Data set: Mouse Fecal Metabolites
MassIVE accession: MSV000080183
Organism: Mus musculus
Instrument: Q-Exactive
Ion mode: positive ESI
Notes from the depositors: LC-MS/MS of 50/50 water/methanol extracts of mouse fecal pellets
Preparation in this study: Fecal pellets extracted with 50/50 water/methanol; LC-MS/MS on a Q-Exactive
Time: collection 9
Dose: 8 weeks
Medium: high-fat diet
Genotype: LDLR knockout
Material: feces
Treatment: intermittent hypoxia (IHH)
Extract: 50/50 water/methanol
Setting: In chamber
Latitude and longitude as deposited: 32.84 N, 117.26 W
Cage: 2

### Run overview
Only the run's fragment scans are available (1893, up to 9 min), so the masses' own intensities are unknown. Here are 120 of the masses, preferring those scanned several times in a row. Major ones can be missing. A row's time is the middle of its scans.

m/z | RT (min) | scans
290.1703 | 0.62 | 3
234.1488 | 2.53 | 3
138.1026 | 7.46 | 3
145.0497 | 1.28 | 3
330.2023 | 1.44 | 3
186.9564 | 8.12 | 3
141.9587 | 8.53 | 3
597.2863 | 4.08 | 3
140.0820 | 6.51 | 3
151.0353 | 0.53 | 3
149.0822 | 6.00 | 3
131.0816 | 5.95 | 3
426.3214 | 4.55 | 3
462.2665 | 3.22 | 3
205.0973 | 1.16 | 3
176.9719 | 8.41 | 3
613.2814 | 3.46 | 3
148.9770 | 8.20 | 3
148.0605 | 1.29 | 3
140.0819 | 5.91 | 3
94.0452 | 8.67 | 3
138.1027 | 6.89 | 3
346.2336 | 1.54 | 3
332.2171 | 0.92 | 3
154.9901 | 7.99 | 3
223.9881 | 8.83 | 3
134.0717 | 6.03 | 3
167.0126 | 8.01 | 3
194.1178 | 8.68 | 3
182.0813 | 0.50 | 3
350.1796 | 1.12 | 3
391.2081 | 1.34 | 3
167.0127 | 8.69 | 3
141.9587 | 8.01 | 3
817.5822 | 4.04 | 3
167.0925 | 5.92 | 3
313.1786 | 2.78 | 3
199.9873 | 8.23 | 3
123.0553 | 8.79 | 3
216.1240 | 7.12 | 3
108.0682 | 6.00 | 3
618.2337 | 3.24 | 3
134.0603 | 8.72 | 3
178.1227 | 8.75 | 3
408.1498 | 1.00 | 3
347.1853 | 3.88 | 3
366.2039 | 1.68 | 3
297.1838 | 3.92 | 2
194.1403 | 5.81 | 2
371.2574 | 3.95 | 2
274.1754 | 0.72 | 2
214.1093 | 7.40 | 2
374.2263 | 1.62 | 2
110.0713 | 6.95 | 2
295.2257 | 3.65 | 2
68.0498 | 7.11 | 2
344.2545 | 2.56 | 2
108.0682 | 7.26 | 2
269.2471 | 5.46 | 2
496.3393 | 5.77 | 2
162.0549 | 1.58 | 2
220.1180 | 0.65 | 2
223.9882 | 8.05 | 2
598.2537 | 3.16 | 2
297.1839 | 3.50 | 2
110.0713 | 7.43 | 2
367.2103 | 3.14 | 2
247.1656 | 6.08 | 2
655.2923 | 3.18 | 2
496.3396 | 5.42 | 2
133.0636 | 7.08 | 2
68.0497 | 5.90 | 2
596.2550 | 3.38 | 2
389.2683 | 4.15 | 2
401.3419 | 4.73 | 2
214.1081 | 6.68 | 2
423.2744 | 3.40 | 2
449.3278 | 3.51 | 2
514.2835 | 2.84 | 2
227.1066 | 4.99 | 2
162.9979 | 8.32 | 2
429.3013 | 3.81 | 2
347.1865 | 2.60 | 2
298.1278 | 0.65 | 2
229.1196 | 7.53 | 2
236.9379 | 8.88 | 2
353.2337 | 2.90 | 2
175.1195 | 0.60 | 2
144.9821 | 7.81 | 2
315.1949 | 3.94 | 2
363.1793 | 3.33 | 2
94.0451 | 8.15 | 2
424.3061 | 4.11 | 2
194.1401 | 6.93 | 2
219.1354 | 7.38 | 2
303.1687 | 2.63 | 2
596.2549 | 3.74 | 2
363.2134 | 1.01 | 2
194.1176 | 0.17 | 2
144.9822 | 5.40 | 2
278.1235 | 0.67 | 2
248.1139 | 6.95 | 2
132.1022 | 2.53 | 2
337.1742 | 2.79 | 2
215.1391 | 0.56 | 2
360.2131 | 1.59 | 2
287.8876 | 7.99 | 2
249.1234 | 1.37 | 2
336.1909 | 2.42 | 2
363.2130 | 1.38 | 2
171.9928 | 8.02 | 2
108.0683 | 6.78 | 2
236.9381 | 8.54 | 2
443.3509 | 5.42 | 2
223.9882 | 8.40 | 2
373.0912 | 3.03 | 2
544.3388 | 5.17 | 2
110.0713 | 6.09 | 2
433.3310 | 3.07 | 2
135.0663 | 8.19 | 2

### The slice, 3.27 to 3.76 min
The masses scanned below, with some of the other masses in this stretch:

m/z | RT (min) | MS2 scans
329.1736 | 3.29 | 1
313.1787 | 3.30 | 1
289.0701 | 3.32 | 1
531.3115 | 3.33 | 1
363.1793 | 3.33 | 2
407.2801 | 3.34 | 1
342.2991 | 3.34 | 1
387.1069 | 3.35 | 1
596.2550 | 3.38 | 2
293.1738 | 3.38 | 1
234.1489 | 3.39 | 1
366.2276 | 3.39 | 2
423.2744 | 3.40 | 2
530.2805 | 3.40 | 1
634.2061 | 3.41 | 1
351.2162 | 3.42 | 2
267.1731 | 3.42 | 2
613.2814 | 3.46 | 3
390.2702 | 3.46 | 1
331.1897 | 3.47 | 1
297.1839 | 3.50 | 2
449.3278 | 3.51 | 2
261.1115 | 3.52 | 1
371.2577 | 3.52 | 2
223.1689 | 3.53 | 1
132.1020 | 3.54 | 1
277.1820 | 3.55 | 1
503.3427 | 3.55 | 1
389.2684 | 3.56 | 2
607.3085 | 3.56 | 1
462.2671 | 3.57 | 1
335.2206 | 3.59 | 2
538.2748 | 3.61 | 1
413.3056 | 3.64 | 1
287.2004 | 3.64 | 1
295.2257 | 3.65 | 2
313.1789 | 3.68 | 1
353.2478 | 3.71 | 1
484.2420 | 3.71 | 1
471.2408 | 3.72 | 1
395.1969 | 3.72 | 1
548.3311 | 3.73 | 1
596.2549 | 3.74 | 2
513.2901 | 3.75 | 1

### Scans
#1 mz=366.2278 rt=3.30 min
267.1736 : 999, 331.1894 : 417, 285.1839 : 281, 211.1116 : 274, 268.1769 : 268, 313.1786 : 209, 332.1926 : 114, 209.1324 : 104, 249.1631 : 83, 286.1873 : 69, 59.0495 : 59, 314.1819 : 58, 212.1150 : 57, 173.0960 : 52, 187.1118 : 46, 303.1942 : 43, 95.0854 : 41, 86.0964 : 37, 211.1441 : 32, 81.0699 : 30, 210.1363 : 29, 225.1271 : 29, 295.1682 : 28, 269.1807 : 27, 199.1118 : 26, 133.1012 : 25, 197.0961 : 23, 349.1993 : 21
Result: Likely formula C20H28O5 ([M+NH4]+, ion C20H32NO5+). Estimated probability 0.95.
Peak assignments:
m/z 59.0495 C3H7O+
m/z 95.0854 C7H11+
m/z 173.0960 C12H13O+
m/z 187.1118 C13H15O+
m/z 249.1631 C19H21+
m/z 267.1736 C19H23O+
m/z 285.1839 C19H25O2+
m/z 303.1942 C19H27O3+ (CH5NO2 lost)
m/z 313.1786 C20H25O3+ (2 H2O + NH3 lost)
m/z 331.1894 C20H27O4+ (H2O + NH3 lost)

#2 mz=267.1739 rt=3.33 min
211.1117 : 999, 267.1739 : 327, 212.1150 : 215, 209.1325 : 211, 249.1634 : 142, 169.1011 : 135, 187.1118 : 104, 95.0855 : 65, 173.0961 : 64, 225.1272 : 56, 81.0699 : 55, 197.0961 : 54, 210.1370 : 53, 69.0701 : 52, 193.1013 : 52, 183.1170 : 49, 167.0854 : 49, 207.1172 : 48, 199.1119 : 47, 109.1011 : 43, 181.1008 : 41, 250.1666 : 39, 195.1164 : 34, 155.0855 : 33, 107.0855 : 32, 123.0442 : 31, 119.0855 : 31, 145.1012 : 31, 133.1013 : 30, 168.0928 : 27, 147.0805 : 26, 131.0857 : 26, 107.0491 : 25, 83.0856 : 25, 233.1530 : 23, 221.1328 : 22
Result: Composition C19H23O+; not identified further. Estimated probability 0.99.
Peak assignments:
m/z 69.0701 C5H9+
m/z 81.0699 C6H9+
m/z 95.0855 C7H11+
m/z 109.1011 C8H13+
m/z 167.0854 C13H11+
m/z 169.1011 C13H13+ (C6H10O lost)
m/z 173.0961 C12H13O+ (C7H10 lost)
m/z 181.1008 C14H13+ (C5H10O lost)
m/z 183.1170 C14H15+ (C5H8O lost)
m/z 187.1118 C13H15O+ (C6H8 lost)
m/z 193.1013 C15H13+ (C4H10O lost)
m/z 197.0961 C14H13O+ (C5H10 lost)
m/z 199.1119 C14H15O+ (C5H8 lost)
m/z 207.1172 C16H15+ (C3H8O lost)
m/z 209.1325 C16H17+ (C3H6O lost)
m/z 211.1117 C15H15O+ (C4H8 lost)
m/z 225.1272 C16H17O+ (C3H6 lost)
m/z 249.1634 C19H21+ (H2O lost)
m/z 267.1739 C19H23O+ precursor

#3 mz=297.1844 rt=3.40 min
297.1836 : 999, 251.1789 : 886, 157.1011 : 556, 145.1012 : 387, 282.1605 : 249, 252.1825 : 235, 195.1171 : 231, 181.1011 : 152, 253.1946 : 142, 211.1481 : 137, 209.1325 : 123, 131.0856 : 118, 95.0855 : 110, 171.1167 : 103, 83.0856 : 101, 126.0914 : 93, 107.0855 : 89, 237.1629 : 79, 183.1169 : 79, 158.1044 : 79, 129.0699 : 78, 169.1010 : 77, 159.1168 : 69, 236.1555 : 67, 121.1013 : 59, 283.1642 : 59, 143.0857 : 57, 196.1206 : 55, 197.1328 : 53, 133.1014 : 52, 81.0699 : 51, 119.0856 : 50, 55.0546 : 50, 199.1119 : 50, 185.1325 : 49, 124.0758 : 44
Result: Composition C20H25O2+; not identified further. Estimated probability 1.00.
Peak assignments:
m/z 55.0546 C4H7+
m/z 81.0699 C6H9+
m/z 83.0856 C6H11+
m/z 95.0855 C7H11+
m/z 107.0855 C8H11+
m/z 119.0856 C9H11+
m/z 121.1013 C9H13+
m/z 129.0699 C10H9+
m/z 131.0856 C10H11+
m/z 133.1014 C10H13+
m/z 143.0857 C11H11+
m/z 145.1012 C11H13+
m/z 157.1011 C12H13+
m/z 159.1168 C12H15+
m/z 169.1010 C13H13+
m/z 171.1167 C13H15+
m/z 181.1011 C14H13+
m/z 183.1169 C14H15+
m/z 185.1325 C14H17+
m/z 195.1171 C15H15+
m/z 197.1328 C15H17+
m/z 199.1119 C14H15O+ (C6H10O lost)
m/z 209.1325 C16H17+ (C4H8O2 lost)
m/z 211.1481 C16H19+ (C4H6O2 lost)
m/z 237.1629 C18H21+ (C2H4O2 lost)
m/z 251.1789 C19H23+ (CH2O2 lost)
m/z 253.1946 C19H25+ (CO2 lost)
m/z 282.1605 C19H22O2+•
m/z 297.1836 C20H25O2+ precursor
Candidates, with the chance of each:
CC(C)(O)c1ccc2c(c1)C(O)CC1C(C)(C(=O)O)CCCC21C as [M+H-2H2O]+, p=19%
C=C(C)c1ccc2c(c1)C=CC1C(C)(C(=O)O)CCCC21C as [M+H]+, p=5%
something else, p=76%

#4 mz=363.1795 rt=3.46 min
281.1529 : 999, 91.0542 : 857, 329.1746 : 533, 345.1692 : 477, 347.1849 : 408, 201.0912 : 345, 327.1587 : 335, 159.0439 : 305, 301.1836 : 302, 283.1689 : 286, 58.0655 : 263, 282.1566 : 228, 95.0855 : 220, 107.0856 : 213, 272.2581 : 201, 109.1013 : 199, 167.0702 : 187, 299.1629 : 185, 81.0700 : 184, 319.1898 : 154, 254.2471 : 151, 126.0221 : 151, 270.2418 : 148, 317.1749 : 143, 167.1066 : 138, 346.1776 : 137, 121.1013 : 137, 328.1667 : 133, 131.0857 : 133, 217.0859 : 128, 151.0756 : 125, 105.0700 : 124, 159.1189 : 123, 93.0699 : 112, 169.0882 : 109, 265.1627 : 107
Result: Likely formula C20H26O6 ([M+H]+, ion C20H27O6+). Estimated probability 0.84.
Peak assignments:
m/z 81.0700 C6H9+
m/z 91.0542 C7H7+
m/z 93.0699 C7H9+
m/z 95.0855 C7H11+
m/z 105.0700 C8H9+
m/z 107.0856 C8H11+
m/z 109.1013 C8H13+
m/z 121.1013 C9H13+
m/z 131.0857 C10H11+
m/z 151.0756 C9H11O2+
m/z 159.0439 C10H7O2+
m/z 167.0702 C9H11O3+
m/z 167.1066 C10H15O2+
m/z 201.0912 C13H13O2+
m/z 217.0859 C13H13O3+
m/z 281.1529 C19H21O2+
m/z 283.1689 C19H23O2+ (CH4O4 lost)
m/z 299.1629 C19H23O3+ (CH2O2 + H2O lost)
m/z 317.1749 C19H25O4+ (CH2O2 lost)
m/z 319.1898 C19H27O4+ (CO2 lost)
m/z 327.1587 C20H23O4+ (2 H2O lost)
m/z 328.1667 C20H24O4+•
m/z 345.1692 C20H25O5+ (H2O lost)
m/z 346.1776 C20H26O5+•

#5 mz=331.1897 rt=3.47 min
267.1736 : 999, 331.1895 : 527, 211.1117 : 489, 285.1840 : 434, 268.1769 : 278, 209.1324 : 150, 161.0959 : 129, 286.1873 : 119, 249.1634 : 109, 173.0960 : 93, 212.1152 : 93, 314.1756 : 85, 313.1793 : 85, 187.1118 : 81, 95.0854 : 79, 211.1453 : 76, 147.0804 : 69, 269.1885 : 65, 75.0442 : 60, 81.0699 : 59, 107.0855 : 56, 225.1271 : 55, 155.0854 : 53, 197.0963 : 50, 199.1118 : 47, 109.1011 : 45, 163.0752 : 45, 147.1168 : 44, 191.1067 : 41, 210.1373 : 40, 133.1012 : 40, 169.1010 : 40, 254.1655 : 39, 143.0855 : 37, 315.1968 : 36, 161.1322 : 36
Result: Composition C20H27O4+; not identified further. Estimated probability 1.00.
Peak assignments:
m/z 75.0442 C3H7O2+
m/z 81.0699 C6H9+
m/z 95.0854 C7H11+
m/z 107.0855 C8H11+
m/z 109.1011 C8H13+
m/z 133.1012 C10H13+
m/z 147.0804 C10H11O+
m/z 147.1168 C11H15+
m/z 155.0854 C12H11+
m/z 161.0959 C11H13O+
m/z 163.0752 C10H11O2+
m/z 169.1010 C13H13+
m/z 173.0960 C12H13O+
m/z 187.1118 C13H15O+
m/z 191.1067 C12H15O2+
m/z 197.0963 C14H13O+
m/z 199.1118 C14H15O+
m/z 209.1324 C16H17+
m/z 211.1117 C15H15O+
m/z 225.1271 C16H17O+
m/z 249.1634 C19H21+
m/z 267.1736 C19H23O+ (CH2O2 + H2O lost)
m/z 269.1885 C19H25O+ (CH2O3 lost)
m/z 285.1840 C19H25O2+ (CH2O2 lost)
m/z 313.1793 C20H25O3+ (H2O lost)
m/z 331.1895 C20H27O4+ precursor

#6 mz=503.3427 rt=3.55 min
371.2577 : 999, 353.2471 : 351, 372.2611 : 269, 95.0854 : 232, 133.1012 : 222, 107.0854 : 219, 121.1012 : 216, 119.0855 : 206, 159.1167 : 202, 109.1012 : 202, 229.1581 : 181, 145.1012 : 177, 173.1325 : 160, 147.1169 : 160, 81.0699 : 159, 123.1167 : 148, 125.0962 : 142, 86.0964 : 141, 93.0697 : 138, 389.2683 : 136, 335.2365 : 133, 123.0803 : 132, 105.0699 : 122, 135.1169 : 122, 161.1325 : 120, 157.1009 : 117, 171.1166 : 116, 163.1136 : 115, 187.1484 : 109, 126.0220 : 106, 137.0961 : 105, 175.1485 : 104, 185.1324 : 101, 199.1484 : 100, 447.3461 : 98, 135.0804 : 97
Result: Low-mass fragments fit 173.1325 C13H17+, 171.1166 C13H15+, 161.1325 C12H17+, 159.1167 C12H15+, 157.1009 C12H13+, 147.1169 C11H15+, 145.1012 C11H13+, 135.1169 C10H15+, 133.1012 C10H13+, 123.1167 C9H15+, 121.1012 C9H13+, 119.0855 C9H11+, 109.1012 C8H13+, 107.0854 C8H11+, 105.0699 C8H9+, 95.0854 C7H11+, 93.0697 C7H9+, 86.0964 C5H12N+, 81.0699 C6H9+. Formula: undetermined. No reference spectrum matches.

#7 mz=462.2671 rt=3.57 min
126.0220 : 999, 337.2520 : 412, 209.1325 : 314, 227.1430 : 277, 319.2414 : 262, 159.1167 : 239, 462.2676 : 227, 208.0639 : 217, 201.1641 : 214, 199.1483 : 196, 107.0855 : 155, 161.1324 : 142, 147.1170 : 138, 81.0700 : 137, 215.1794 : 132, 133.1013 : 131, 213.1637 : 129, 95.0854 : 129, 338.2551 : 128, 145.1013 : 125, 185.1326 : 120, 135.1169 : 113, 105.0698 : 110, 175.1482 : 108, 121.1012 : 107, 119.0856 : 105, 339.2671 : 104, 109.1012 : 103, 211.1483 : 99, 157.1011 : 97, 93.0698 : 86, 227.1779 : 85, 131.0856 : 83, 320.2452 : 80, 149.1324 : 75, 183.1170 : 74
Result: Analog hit: (((7a,12b)-7,12-dihydroxy-24-oxocholan-24-yl)amino)ethanesulfonic acid | CC(CCC(=O)NCCS(=O)(=O)O)C1CCC2C3C(O)CC4CCCCC4(C)C3CC(O)C12C | [M+H-2H2O]+ | delta -2.0157 | -H2. Ion formula C26H40NO4S+. The link is tentative.
Peak assignments:
m/z 81.0700 C6H9+
m/z 93.0698 C7H9+
m/z 95.0854 C7H11+
m/z 105.0698 C8H9+
m/z 107.0855 C8H11+
m/z 109.1012 C8H13+
m/z 119.0856 C9H11+
m/z 121.1012 C9H13+
m/z 126.0220 C2H8NO3S+
m/z 131.0856 C10H11+
m/z 133.1013 C10H13+
m/z 135.1169 C10H15+
m/z 145.1013 C11H13+
m/z 147.1170 C11H15+
m/z 149.1324 C11H17+
m/z 157.1011 C12H13+
m/z 159.1167 C12H15+
m/z 161.1324 C12H17+
m/z 175.1482 C13H19+
m/z 183.1170 C14H15+
m/z 185.1326 C14H17+
m/z 199.1483 C15H19+
m/z 201.1641 C15H21+
m/z 208.0639 C7H14NO4S+
m/z 209.1325 C16H17+
m/z 211.1483 C16H19+
m/z 213.1637 C16H21+
m/z 215.1794 C16H23+
m/z 227.1430 C16H19O+
m/z 227.1779 C17H23+
m/z 319.2414 C24H31+
m/z 337.2520 C24H33O+
m/z 339.2671 C24H35O+
m/z 462.2676 C26H40NO4S+ precursor

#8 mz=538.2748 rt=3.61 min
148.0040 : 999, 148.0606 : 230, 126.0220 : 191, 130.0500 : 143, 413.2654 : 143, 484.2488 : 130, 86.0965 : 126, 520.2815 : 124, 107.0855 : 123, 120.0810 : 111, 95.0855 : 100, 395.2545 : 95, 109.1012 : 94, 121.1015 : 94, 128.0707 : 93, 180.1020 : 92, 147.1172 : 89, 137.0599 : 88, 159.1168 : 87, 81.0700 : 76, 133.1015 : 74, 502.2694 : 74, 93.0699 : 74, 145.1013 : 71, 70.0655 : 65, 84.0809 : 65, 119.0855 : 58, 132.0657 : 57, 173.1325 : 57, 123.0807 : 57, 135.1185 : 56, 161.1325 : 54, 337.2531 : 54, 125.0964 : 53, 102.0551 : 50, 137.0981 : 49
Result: Low-mass fragments fit 173.1325 C13H17+, 161.1325 C12H17+, 159.1168 C12H15+, 147.1172 C11H15+, 145.1013 C11H13+, 133.1015 C10H13+, 132.0657 C5H10NO3+, 130.0500 C5H8NO3+, 121.1015 C9H13+, 120.0810 C8H10N+, 119.0855 C9H11+, 109.1012 C8H13+, 107.0855 C8H11+, 102.0551 C4H8NO2+, 95.0855 C7H11+, 93.0699 C7H9+, 86.0965 C5H12N+, 84.0809 C5H10N+, 81.0700 C6H9+, 70.0655 C4H8N+. Formula: undetermined. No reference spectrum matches.

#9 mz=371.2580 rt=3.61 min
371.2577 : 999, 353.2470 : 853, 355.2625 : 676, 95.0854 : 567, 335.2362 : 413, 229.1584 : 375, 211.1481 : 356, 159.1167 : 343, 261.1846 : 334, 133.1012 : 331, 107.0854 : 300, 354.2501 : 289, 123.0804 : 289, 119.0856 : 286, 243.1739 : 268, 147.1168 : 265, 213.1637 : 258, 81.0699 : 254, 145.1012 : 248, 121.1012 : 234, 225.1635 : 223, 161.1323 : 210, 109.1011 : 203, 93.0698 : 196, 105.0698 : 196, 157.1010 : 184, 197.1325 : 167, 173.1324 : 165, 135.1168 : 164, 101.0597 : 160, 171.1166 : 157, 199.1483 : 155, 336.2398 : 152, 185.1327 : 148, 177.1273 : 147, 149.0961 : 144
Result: Composition C24H35O3+; not identified further. Estimated probability 1.00.
Peak assignments:
m/z 81.0699 C6H9+
m/z 93.0698 C7H9+
m/z 95.0854 C7H11+
m/z 101.0597 C5H9O2+
m/z 105.0698 C8H9+
m/z 107.0854 C8H11+
m/z 109.1011 C8H13+
m/z 119.0856 C9H11+
m/z 121.1012 C9H13+
m/z 123.0804 C8H11O+
m/z 133.1012 C10H13+
m/z 135.1168 C10H15+
m/z 145.1012 C11H13+
m/z 147.1168 C11H15+
m/z 149.0961 C10H13O+
m/z 157.1010 C12H13+
m/z 159.1167 C12H15+
m/z 161.1323 C12H17+
m/z 171.1166 C13H15+
m/z 173.1324 C13H17+
m/z 177.1273 C12H17O+
m/z 185.1327 C14H17+
m/z 197.1325 C15H17+
m/z 199.1483 C15H19+
m/z 211.1481 C16H19+
m/z 213.1637 C16H21+
m/z 225.1635 C17H21+
m/z 229.1584 C16H21O+
m/z 243.1739 C17H23O+
m/z 261.1846 C17H25O2+
m/z 335.2362 C24H31O+ (2 H2O lost)
m/z 353.2470 C24H33O2+ (H2O lost)
m/z 371.2577 C24H35O3+ precursor

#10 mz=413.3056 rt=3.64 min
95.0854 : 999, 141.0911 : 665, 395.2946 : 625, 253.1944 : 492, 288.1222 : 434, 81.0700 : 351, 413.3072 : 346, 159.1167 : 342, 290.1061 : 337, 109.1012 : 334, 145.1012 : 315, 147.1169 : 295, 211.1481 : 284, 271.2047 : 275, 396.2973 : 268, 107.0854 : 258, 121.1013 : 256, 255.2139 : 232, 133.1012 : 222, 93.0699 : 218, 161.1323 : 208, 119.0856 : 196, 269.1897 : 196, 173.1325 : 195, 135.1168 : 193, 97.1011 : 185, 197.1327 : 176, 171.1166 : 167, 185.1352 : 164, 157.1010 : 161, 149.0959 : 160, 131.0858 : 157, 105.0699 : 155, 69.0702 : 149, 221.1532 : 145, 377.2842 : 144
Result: Composition C27H41O3+; not identified further. Estimated probability 1.00.
Peak assignments:
m/z 69.0702 C5H9+
m/z 81.0700 C6H9+
m/z 93.0699 C7H9+
m/z 95.0854 C7H11+
m/z 97.1011 C7H13+
m/z 105.0699 C8H9+
m/z 107.0854 C8H11+
m/z 109.1012 C8H13+
m/z 119.0856 C9H11+
m/z 121.1013 C9H13+
m/z 131.0858 C10H11+
m/z 133.1012 C10H13+
m/z 135.1168 C10H15+
m/z 141.0911 C8H13O2+
m/z 145.1012 C11H13+
m/z 147.1169 C11H15+
m/z 149.0959 C10H13O+
m/z 157.1010 C12H13+
m/z 159.1167 C12H15+
m/z 161.1323 C12H17+
m/z 171.1166 C13H15+
m/z 173.1325 C13H17+
m/z 197.1327 C15H17+
m/z 211.1481 C16H19+
m/z 221.1532 C14H21O2+
m/z 253.1944 C19H25+
m/z 269.1897 C19H25O+
m/z 271.2047 C19H27O+
m/z 377.2842 C27H37O+ (2 H2O lost)
m/z 395.2946 C27H39O2+ (H2O lost)
m/z 413.3072 C27H41O3+ precursor

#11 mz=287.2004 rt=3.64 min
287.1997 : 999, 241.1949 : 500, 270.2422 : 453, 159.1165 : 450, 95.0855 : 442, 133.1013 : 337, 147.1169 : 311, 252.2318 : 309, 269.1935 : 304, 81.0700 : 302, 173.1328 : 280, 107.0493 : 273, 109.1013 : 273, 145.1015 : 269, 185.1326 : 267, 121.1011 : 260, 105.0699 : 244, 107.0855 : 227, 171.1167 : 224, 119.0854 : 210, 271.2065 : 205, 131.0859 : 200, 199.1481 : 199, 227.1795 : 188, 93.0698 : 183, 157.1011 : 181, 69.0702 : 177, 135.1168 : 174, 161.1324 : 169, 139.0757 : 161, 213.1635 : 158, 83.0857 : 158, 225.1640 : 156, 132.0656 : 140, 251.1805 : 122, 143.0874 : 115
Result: Composition C19H27O2+; not identified further. Estimated probability 1.00.
Peak assignments:
m/z 69.0702 C5H9+
m/z 81.0700 C6H9+
m/z 83.0857 C6H11+
m/z 93.0698 C7H9+
m/z 95.0855 C7H11+
m/z 105.0699 C8H9+
m/z 107.0493 C7H7O+
m/z 107.0855 C8H11+
m/z 109.1013 C8H13+
m/z 119.0854 C9H11+
m/z 121.1011 C9H13+
m/z 131.0859 C10H11+
m/z 133.1013 C10H13+
m/z 135.1168 C10H15+
m/z 139.0757 C8H11O2+
m/z 145.1015 C11H13+
m/z 147.1169 C11H15+
m/z 157.1011 C12H13+
m/z 159.1165 C12H15+
m/z 161.1324 C12H17+
m/z 171.1167 C13H15+
m/z 173.1328 C13H17+
m/z 185.1326 C14H17+
m/z 199.1481 C15H19+ (C4H8O2 lost)
m/z 213.1635 C16H21+ (C3H6O2 lost)
m/z 225.1640 C17H21+ (C2H6O2 lost)
m/z 227.1795 C17H23+ (C2H4O2 lost)
m/z 241.1949 C18H25+ (CH2O2 lost)
m/z 251.1805 C19H23+ (2 H2O lost)
m/z 287.1997 C19H27O2+ precursor

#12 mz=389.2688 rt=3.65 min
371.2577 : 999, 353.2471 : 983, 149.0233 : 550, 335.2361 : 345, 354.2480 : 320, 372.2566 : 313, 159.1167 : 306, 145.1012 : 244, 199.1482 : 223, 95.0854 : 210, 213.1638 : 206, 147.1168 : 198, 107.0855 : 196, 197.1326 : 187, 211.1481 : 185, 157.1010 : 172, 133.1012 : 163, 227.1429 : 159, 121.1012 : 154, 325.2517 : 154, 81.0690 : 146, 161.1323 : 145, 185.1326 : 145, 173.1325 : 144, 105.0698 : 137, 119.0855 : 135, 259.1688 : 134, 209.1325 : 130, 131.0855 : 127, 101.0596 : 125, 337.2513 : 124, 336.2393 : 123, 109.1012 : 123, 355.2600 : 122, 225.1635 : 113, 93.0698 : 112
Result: Composition C24H37O4+; not identified further. Estimated probability 1.00.
Peak assignments:
m/z 81.0690 C6H9+
m/z 93.0698 C7H9+
m/z 95.0854 C7H11+
m/z 101.0596 C5H9O2+
m/z 105.0698 C8H9+
m/z 107.0855 C8H11+
m/z 109.1012 C8H13+
m/z 119.0855 C9H11+
m/z 121.1012 C9H13+
m/z 131.0855 C10H11+
m/z 133.1012 C10H13+
m/z 145.1012 C11H13+
m/z 147.1168 C11H15+
m/z 149.0233 C8H5O3+
m/z 157.1010 C12H13+
m/z 159.1167 C12H15+
m/z 161.1323 C12H17+
m/z 173.1325 C13H17+
m/z 185.1326 C14H17+
m/z 197.1326 C15H17+
m/z 199.1482 C15H19+
m/z 209.1325 C16H17+
m/z 211.1481 C16H19+
m/z 213.1638 C16H21+
m/z 225.1635 C17H21+
m/z 227.1429 C16H19O+
m/z 259.1688 C17H23O2+
m/z 325.2517 C23H33O+ (CH2O2 + H2O lost)
m/z 335.2361 C24H31O+ (3 H2O lost)
m/z 353.2471 C24H33O2+ (2 H2O lost)
m/z 371.2577 C24H35O3+ (H2O lost)

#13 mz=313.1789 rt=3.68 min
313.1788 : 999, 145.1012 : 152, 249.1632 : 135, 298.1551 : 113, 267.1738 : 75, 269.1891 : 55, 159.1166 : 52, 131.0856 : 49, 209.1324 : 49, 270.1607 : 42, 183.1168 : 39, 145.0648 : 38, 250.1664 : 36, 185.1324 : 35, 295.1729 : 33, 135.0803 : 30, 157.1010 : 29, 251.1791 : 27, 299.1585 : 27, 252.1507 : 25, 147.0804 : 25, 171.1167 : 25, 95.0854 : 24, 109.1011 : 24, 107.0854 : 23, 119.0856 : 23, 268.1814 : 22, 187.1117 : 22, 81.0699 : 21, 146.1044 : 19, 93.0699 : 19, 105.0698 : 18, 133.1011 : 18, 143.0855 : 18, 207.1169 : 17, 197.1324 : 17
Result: Composition C20H25O3+; not identified further. Estimated probability 1.00.
Peak assignments:
m/z 81.0699 C6H9+
m/z 93.0699 C7H9+
m/z 95.0854 C7H11+
m/z 105.0698 C8H9+
m/z 107.0854 C8H11+
m/z 109.1011 C8H13+
m/z 119.0856 C9H11+
m/z 131.0856 C10H11+
m/z 133.1011 C10H13+
m/z 135.0803 C9H11O+
m/z 143.0855 C11H11+
m/z 145.0648 C10H9O+
m/z 145.1012 C11H13+
m/z 147.0804 C10H11O+
m/z 157.1010 C12H13+
m/z 159.1166 C12H15+
m/z 171.1167 C13H15+
m/z 183.1168 C14H15+
m/z 185.1324 C14H17+
m/z 187.1117 C13H15O+
m/z 197.1324 C15H17+
m/z 207.1169 C16H15+
m/z 209.1324 C16H17+
m/z 249.1632 C19H21+ (CH2O2 + H2O lost)
m/z 251.1791 C19H23+ (CH2O3 lost)
m/z 252.1507 C18H20O+•
m/z 267.1738 C19H23O+ (CH2O2 lost)
m/z 268.1814 C19H24O+•
m/z 269.1891 C19H25O+ (CO2 lost)
m/z 270.1607 C18H22O2+•
m/z 298.1551 C19H22O3+•
m/z 313.1788 C20H25O3+ precursor

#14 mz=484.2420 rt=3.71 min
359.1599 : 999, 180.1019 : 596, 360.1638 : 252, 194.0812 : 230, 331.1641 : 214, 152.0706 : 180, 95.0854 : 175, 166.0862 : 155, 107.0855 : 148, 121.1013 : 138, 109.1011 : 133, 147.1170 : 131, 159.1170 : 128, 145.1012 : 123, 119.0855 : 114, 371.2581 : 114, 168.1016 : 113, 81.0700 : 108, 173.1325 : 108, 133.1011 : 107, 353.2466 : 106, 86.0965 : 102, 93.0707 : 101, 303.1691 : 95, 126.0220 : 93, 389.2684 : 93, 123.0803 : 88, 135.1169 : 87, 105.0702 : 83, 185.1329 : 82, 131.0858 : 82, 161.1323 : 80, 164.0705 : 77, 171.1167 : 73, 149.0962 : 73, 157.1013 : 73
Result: Likely formula C26H33N3O6 ([M+H]+, ion C26H34N3O6+). Estimated probability 0.84. Class: Tetrapyrroles and derivatives. This scan alone may not settle the call.
Peak assignments:
m/z 81.0700 C6H9+
m/z 86.0965 C5H12N+
m/z 93.0707 C7H9+
m/z 95.0854 C7H11+
m/z 105.0702 C8H9+
m/z 107.0855 C8H11+
m/z 109.1011 C8H13+
m/z 119.0855 C9H11+
m/z 121.1013 C9H13+
m/z 123.0803 C8H11O+
m/z 131.0858 C10H11+
m/z 133.1011 C10H13+
m/z 135.1169 C10H15+
m/z 145.1012 C11H13+
m/z 147.1170 C11H15+
m/z 149.0962 C10H13O+
m/z 152.0706 C8H10NO2+
m/z 157.1013 C12H13+
m/z 159.1170 C12H15+
m/z 161.1323 C12H17+
m/z 164.0705 C9H10NO2+
m/z 166.0862 C9H12NO2+
m/z 168.1016 C9H14NO2+
m/z 171.1167 C13H15+
m/z 173.1325 C13H17+
m/z 180.1019 C10H14NO2+
m/z 185.1329 C14H17+
m/z 194.0812 C10H12NO3+
m/z 303.1691 C17H23N2O3+
m/z 331.1641 C18H23N2O4+
m/z 353.2466 C24H33O2+
m/z 359.1599 C19H23N2O5+

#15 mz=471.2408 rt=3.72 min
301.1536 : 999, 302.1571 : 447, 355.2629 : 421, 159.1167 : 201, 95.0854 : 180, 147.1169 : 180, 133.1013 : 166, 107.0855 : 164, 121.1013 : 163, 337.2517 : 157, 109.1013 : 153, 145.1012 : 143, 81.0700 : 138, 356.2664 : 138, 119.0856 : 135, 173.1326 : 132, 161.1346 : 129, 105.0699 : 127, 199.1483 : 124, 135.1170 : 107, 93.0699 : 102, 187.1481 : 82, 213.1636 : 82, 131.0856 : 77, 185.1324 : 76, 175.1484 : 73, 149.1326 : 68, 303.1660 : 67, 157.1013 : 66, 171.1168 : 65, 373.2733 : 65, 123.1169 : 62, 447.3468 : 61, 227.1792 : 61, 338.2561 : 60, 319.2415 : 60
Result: Best ion formula, uncertain: C24H39O7S+.

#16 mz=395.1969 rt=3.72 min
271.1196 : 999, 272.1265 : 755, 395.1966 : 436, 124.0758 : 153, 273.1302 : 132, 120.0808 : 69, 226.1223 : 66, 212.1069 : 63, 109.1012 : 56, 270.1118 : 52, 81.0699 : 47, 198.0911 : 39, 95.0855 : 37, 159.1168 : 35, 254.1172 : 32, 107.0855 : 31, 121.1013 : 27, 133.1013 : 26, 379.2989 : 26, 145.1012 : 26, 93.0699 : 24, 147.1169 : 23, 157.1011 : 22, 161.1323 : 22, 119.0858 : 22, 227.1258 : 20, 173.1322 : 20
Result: Best ion formula, uncertain: C23H27N2O4+. Estimated probability 0.81.
Peak assignments:
m/z 81.0699 C6H9+
m/z 109.1012 C8H13+
m/z 120.0808 C8H10N+
m/z 124.0758 C7H10NO+
m/z 212.1069 C14H14NO+
m/z 226.1223 C15H16NO+
m/z 270.1118 C16H16NO3+
m/z 271.1196 C16H17NO3+•
m/z 272.1265 C16H18NO3+
m/z 395.1966 C23H27N2O4+ precursor

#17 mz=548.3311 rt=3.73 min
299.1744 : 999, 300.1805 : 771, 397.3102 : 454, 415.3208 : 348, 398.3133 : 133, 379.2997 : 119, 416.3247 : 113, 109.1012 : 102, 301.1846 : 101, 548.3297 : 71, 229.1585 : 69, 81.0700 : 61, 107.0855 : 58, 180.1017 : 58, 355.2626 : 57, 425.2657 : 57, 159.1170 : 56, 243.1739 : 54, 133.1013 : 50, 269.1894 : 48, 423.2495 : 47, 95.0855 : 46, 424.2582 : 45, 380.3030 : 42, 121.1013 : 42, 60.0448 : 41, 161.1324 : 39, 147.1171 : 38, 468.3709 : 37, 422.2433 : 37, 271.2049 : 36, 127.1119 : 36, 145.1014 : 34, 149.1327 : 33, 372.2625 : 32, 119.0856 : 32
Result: Best ion formula, uncertain: C32H43N4O4+. The selected precursor is its M+1 isotope peak. Estimated probability 0.65.

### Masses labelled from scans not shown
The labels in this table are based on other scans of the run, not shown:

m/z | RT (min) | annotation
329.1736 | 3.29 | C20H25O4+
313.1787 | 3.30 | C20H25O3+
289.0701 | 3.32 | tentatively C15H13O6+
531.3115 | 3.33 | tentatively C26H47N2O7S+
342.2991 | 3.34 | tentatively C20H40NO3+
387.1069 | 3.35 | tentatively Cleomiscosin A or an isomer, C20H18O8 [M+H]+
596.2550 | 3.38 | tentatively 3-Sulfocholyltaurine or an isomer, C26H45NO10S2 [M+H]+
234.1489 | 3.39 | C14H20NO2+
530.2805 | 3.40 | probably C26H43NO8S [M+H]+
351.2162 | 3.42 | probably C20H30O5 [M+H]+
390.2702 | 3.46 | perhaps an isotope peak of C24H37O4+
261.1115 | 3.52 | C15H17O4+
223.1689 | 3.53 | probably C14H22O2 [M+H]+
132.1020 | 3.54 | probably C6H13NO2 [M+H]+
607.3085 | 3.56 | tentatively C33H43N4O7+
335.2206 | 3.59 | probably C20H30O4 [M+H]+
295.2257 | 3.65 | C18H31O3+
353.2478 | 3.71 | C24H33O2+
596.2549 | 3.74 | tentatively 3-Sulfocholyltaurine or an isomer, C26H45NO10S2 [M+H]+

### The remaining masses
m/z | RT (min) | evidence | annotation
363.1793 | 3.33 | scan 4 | probably C20H26O6 [M+H]+
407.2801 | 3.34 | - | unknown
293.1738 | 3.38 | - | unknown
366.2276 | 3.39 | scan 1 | probably C20H28O5 [M+NH4]+
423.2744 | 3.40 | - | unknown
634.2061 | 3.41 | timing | probably [M+K]+ of the molecule that gives 596.2550 (tentatively 3-Sulfocholyltaurine or an isomer)
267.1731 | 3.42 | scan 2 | C19H23O+
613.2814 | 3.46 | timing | probably [M+NH4]+ of the molecule that gives 596.2550 (tentatively 3-Sulfocholyltaurine or an isomer)
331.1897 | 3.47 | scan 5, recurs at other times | C20H27O4+ (perhaps background, or a peak's tail)
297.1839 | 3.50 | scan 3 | C20H25O2+
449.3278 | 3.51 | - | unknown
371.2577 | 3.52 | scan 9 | C24H35O3+
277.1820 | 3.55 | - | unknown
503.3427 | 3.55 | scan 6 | unknown
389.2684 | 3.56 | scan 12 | C24H37O4+
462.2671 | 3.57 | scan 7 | C26H40NO4S+
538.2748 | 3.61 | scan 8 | unknown
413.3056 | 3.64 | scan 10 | C27H41O3+
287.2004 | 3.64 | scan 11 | C19H27O2+
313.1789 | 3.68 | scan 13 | C20H25O3+
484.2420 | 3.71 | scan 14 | probably C26H33N3O6 [M+H]+
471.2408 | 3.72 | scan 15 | tentatively C24H39O7S+
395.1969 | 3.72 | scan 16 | tentatively C23H27N2O4+
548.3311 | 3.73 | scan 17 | perhaps an isotope peak of C32H43N4O4+
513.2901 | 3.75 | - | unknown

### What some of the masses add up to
- At 3.38 min, 3 masses probably come from one molecule, tentatively 3-Sulfocholyltaurine or an isomer (C26H45NO10S2): 596.2550 [M+H]+, 613.2814 [M+NH4]+ and 634.2061 [M+K]+.